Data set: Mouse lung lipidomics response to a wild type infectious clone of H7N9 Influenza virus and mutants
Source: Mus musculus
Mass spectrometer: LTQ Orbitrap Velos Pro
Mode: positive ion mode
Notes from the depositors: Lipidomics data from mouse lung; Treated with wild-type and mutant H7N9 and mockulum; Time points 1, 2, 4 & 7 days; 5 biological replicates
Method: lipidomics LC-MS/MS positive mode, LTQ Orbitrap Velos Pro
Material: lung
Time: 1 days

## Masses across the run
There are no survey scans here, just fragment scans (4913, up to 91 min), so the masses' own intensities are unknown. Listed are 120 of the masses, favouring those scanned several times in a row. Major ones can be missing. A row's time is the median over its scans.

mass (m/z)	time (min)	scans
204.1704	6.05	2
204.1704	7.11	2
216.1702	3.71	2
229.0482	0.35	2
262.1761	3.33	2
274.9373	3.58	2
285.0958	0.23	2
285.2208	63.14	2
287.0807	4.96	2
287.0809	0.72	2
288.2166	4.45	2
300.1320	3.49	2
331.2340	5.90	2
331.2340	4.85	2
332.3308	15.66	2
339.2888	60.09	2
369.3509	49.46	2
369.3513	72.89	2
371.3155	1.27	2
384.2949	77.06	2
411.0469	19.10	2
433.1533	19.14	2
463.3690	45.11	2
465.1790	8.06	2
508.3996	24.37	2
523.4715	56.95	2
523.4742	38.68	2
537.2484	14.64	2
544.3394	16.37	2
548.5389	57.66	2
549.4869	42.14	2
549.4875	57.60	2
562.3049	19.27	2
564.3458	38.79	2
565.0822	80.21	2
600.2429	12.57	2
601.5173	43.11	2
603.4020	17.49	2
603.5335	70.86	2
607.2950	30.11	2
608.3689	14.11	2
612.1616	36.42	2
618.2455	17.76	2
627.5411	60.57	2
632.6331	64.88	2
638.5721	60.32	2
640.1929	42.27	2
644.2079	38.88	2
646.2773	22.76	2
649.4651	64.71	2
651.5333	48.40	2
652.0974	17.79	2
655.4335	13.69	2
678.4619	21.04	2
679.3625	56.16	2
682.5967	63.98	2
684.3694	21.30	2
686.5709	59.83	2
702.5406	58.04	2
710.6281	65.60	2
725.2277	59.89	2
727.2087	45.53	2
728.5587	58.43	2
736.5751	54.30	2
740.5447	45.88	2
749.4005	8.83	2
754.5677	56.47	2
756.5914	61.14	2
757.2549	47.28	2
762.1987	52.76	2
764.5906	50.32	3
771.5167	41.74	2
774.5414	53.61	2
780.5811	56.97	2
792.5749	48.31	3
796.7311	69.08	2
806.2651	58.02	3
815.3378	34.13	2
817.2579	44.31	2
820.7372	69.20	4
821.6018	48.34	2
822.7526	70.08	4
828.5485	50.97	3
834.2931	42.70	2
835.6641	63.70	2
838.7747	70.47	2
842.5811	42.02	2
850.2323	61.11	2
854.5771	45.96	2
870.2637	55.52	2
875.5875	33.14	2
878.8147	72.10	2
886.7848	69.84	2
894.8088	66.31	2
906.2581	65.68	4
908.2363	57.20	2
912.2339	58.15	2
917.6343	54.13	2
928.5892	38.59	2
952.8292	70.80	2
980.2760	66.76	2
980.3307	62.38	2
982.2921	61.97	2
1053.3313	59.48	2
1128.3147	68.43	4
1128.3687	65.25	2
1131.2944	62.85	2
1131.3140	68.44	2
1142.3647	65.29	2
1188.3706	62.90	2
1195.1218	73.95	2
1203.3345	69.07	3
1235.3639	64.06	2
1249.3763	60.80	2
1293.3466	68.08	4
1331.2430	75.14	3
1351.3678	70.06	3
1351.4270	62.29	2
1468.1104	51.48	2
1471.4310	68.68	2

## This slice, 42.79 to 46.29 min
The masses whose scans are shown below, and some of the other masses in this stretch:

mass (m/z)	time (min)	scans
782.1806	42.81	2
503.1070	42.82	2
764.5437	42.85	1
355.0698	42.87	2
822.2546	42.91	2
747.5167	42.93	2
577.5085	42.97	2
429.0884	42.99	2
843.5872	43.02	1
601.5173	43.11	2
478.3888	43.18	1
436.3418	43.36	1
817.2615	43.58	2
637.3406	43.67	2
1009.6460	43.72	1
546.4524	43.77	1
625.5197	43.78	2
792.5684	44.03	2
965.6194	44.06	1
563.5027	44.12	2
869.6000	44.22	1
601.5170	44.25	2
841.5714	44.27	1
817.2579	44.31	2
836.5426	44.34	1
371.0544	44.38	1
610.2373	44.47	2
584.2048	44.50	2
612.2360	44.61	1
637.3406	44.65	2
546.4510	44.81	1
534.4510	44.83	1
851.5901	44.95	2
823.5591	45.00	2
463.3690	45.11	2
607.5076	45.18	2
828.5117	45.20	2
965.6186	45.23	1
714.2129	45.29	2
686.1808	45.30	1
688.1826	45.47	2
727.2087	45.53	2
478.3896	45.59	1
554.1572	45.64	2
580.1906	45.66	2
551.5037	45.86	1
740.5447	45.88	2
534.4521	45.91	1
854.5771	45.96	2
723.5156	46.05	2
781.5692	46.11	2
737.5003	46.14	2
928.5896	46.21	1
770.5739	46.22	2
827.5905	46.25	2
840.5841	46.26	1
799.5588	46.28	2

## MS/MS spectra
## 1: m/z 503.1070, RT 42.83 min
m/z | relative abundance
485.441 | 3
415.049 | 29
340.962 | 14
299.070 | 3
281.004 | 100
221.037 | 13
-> Reads as siloxane background ion. This scan alone may not settle the call.

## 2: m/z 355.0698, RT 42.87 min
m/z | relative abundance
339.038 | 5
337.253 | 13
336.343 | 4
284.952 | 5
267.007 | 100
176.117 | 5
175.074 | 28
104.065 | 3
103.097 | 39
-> Reads as siloxane background ion. This scan alone may not settle the call.

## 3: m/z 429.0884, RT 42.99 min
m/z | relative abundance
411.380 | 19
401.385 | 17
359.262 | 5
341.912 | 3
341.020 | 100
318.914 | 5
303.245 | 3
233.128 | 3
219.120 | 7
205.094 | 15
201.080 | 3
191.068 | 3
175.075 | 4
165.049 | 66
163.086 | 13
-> Reads as siloxane background ion. This scan alone may not settle the call.

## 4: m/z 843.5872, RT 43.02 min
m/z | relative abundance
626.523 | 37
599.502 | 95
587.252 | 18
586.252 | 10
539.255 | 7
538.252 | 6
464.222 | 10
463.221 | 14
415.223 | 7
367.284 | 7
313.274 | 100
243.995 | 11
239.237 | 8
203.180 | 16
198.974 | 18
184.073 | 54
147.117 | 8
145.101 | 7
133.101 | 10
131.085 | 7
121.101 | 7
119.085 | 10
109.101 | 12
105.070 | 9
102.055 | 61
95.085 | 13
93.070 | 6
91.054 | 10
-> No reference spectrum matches. No confident formula. Small ions: 147.117 C11H15+, 145.101 C11H13+, 133.101 C10H13+, 131.085 C10H11+, 121.101 C9H13+, 119.085 C9H11+, 109.101 C8H13+, 105.070 C8H9+, 102.055 C4H8NO2+, 95.085 C7H11+, 93.070 C7H9+, 91.054 C7H7+.

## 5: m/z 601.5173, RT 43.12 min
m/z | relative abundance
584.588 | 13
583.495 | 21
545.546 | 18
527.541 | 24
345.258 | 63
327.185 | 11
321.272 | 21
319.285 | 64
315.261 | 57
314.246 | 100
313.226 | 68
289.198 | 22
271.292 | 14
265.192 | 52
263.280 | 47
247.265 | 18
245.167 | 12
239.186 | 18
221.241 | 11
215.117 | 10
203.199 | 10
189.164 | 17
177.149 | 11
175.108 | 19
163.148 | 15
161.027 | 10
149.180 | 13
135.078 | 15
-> Best ion formula, uncertain: C39H69O4+.

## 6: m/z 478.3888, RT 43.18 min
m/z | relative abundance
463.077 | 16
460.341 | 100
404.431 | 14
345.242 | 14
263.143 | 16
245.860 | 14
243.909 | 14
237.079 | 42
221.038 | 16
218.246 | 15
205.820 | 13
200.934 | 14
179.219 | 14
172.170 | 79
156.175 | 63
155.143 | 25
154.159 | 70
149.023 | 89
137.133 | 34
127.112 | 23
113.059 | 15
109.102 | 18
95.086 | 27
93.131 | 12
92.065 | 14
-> Best ion formula, uncertain: C29H52NO4+. This scan alone may not settle the call.
Peak assignments:
  m/z 172.170 C10H22NO+
  m/z 156.175 C10H22N+
  m/z 155.143 C10H19O+
  m/z 154.159 C10H20N+
  m/z 149.023 C8H5O3+
  m/z 137.133 C10H17+
  m/z 127.112 C8H15O+
  m/z 113.059 C6H9O2+
  m/z 109.102 C8H13+
  m/z 95.086 C7H11+

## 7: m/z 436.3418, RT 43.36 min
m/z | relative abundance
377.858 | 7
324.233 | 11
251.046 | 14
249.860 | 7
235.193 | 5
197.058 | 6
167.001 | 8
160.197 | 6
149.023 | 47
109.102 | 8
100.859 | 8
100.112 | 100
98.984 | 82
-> Best ion formula, uncertain: C26H46NO4+. This ion alone may not settle the call.
Peak assignments:
  m/z 149.023 C8H5O3+
  m/z 109.102 C8H13+

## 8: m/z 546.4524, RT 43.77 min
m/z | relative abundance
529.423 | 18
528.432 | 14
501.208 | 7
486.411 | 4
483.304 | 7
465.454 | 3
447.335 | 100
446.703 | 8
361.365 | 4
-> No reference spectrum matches. Ranked ion formulas (unconfirmed): C34H60NO4+ 0.31.

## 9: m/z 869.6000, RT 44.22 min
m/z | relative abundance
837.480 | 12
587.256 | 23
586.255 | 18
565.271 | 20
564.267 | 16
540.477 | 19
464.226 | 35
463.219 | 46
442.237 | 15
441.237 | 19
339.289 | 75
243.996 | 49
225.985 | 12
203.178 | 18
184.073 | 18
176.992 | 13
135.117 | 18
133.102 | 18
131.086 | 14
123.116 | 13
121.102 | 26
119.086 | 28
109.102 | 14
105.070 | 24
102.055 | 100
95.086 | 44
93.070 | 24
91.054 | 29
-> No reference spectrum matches. No confident formula. Small ions: 135.117 C10H15+, 133.102 C10H13+, 131.086 C10H11+, 123.116 C9H15+, 121.102 C9H13+, 119.086 C9H11+, 109.102 C8H13+, 105.070 C8H9+, 102.055 C4H8NO2+, 95.086 C7H11+, 93.070 C7H9+, 91.054 C7H7+. Possible markers: 91.054 (benzyl or tropylium).

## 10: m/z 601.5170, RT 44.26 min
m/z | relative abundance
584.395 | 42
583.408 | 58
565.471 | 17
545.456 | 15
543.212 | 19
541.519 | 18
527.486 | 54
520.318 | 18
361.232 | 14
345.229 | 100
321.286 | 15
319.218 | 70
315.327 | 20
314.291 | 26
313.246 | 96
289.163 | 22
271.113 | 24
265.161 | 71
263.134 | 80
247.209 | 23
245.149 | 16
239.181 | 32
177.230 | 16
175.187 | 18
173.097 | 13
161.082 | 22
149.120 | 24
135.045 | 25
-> Best ion formula, uncertain: C39H69O4+. This scan alone may not settle the call.

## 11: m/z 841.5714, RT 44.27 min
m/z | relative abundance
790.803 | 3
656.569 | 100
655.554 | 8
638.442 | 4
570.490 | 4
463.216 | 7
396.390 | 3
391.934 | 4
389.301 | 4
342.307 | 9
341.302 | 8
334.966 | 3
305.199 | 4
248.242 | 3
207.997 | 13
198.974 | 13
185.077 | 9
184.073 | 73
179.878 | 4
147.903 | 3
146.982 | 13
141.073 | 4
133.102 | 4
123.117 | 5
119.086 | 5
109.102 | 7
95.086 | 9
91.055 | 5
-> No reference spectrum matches. No confident formula. Small ions: 123.117 C9H15+, 119.086 C9H11+, 109.102 C8H13+, 95.086 C7H11+, 91.055 C7H7+.

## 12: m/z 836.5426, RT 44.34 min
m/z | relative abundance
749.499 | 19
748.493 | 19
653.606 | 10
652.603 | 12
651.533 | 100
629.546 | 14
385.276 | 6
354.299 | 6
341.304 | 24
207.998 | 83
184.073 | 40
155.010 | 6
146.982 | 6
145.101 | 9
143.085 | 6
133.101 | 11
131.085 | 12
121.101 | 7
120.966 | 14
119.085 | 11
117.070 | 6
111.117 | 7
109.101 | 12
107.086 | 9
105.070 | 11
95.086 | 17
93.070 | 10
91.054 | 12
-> The ion is C46H79NO10P+.
Peak assignments:
  m/z 748.493 C42H71NO8P+
  m/z 652.603 C44H78NO2+
  m/z 354.299 C21H40NO3+
  m/z 341.304 C21H41O3+
  m/z 184.073 C5H15NO4P+
  m/z 155.010 C3H8O5P+
  m/z 145.101 C11H13+
  m/z 143.085 C11H11+
  m/z 133.101 C10H13+
  m/z 131.085 C10H11+
  m/z 121.101 C9H13+
  m/z 119.085 C9H11+
  m/z 117.070 C9H9+
  m/z 111.117 C8H15+
  m/z 109.101 C8H13+
  m/z 107.086 C8H11+
  m/z 105.070 C8H9+
  m/z 95.086 C7H11+
  m/z 93.070 C7H9+
  m/z 91.054 C7H7+

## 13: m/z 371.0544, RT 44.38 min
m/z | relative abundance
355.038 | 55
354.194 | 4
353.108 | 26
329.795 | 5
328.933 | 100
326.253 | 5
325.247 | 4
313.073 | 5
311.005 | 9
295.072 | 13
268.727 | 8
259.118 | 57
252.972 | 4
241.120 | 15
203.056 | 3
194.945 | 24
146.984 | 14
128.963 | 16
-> Reads as metal adduct ion. This scan alone may not settle the call.

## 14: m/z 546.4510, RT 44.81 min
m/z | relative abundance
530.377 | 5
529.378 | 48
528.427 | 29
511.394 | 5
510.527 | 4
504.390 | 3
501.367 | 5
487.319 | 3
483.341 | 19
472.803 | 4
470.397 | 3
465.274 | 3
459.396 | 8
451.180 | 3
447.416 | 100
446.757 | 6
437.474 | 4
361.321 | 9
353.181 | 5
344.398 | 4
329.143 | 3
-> Best ion formula, uncertain: C34H60NO4+. This scan alone may not settle the call.

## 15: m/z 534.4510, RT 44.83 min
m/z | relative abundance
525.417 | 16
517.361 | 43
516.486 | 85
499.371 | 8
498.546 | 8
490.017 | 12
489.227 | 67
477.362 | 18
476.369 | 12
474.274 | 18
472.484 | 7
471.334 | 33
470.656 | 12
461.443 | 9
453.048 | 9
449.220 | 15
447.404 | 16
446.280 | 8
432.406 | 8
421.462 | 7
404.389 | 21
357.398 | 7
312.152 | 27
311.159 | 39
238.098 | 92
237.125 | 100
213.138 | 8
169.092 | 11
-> Best ion formula, uncertain: C33H60NO4+. This scan alone may not settle the call. Much of the strong signal is not assigned to this ion.

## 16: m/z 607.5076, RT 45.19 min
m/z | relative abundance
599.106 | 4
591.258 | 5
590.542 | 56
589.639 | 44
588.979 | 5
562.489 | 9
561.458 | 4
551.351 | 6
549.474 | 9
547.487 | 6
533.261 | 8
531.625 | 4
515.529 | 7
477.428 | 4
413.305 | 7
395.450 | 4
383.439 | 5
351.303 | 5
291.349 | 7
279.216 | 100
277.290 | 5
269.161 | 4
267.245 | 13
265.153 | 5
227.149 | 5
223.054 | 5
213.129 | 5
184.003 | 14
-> Best ion formula, uncertain: C41H67O3+. This ion alone may not settle the call. Much of the strong signal is not assigned to this ion.

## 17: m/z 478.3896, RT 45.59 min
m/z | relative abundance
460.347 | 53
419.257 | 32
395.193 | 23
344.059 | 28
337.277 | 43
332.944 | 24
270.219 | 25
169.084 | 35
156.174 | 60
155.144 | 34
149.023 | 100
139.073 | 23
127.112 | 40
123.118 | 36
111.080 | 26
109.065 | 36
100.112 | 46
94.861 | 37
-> Best ion formula, uncertain: C29H52NO4+. This scan alone may not settle the call.
Peak assignments:
  m/z 156.174 C10H22N+
  m/z 155.144 C10H19O+
  m/z 149.023 C8H5O3+
  m/z 127.112 C8H15O+
  m/z 123.118 C9H15+
  m/z 111.080 C7H11O+
  m/z 109.065 C7H9O+
  m/z 100.112 C6H14N+

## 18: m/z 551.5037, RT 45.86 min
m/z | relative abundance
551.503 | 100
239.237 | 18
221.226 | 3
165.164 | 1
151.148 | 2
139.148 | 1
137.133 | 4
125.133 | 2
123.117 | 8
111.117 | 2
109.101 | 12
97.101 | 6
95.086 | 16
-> The ion is C35H67O4+. Likely class: Glycerolipids.
Peak assignments:
  m/z 551.503 C35H67O4+ (precursor)
  m/z 239.237 C16H31O+
  m/z 221.226 C16H29+
  m/z 165.164 C12H21+
  m/z 151.148 C11H19+
  m/z 139.148 C10H19+
  m/z 137.133 C10H17+
  m/z 125.133 C9H17+
  m/z 123.117 C9H15+
  m/z 111.117 C8H15+
  m/z 109.101 C8H13+
  m/z 97.101 C7H13+
  m/z 95.086 C7H11+

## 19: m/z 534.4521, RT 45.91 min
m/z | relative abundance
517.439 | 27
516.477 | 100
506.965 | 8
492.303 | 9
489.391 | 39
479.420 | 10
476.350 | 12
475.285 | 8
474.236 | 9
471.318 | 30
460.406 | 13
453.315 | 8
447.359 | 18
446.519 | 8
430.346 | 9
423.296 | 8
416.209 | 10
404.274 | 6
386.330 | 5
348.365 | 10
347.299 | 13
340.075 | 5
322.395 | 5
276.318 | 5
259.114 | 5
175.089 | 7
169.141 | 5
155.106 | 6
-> Best ion formula, uncertain: C33H60NO4+. This scan alone may not settle the call. Much of the strong signal is not assigned to this ion.

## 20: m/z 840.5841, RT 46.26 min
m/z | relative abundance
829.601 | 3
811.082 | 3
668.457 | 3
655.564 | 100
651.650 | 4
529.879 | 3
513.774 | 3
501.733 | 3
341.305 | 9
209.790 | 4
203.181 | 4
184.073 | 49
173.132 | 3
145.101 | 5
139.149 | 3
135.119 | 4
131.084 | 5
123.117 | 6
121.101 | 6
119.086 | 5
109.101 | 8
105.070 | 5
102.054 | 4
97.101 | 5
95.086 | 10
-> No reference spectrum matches. No confident formula. Small ions: 123.117 C9H15+, 121.101 C9H13+, 109.101 C8H13+, 105.070 C8H9+, 97.101 C7H13+, 95.086 C7H11+.

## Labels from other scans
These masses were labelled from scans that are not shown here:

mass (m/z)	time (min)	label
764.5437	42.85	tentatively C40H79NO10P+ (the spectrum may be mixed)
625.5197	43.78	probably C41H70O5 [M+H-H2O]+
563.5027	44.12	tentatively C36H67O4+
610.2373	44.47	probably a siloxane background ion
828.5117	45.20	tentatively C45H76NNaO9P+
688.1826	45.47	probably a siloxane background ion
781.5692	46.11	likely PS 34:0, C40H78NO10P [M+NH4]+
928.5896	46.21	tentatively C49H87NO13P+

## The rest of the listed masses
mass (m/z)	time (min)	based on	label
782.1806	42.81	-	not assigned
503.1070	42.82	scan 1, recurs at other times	probably a siloxane background ion (perhaps background, or a peak's tail)
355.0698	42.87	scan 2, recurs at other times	probably a siloxane background ion (perhaps background, or a peak's tail)
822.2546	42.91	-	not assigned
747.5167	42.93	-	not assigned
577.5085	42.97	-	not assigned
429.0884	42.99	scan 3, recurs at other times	probably a siloxane background ion (perhaps background, or a peak's tail)
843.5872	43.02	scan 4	not assigned
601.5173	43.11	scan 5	tentatively C39H69O4+
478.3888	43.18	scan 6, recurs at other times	tentatively C29H52NO4+ (perhaps background, or a peak's tail)
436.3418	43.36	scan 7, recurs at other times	tentatively C26H46NO4+ (perhaps background, or a peak's tail)
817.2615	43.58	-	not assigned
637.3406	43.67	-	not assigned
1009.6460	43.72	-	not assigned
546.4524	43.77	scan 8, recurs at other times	not assigned (perhaps background, or a peak's tail)
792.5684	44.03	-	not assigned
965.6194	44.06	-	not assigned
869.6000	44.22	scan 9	not assigned
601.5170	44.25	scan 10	tentatively C39H69O4+
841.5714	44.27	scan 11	not assigned
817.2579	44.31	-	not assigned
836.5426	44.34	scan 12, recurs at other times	C46H79NO10P+ (perhaps background, or a peak's tail)
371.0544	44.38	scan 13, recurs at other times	probably a metal adduct ion (perhaps background, or a peak's tail)
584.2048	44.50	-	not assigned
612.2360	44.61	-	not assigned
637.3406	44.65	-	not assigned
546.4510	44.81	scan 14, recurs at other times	tentatively C34H60NO4+ (perhaps background, or a peak's tail)
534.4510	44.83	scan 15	tentatively C33H60NO4+ (the spectrum may be mixed)
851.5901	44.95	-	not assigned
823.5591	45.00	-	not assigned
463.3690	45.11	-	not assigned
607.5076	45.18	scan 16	tentatively C41H67O3+ (the spectrum may be mixed)
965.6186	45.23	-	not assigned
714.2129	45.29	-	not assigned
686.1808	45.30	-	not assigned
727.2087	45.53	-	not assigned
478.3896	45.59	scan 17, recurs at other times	tentatively C29H52NO4+ (perhaps background, or a peak's tail)
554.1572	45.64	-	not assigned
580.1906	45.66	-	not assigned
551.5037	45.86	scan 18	C35H67O4+
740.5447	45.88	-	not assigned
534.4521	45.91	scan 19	tentatively C33H60NO4+ (the spectrum may be mixed)
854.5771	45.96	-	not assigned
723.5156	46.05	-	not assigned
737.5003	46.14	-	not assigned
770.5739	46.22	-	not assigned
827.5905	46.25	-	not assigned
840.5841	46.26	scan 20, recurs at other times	not assigned (perhaps background, or a peak's tail)
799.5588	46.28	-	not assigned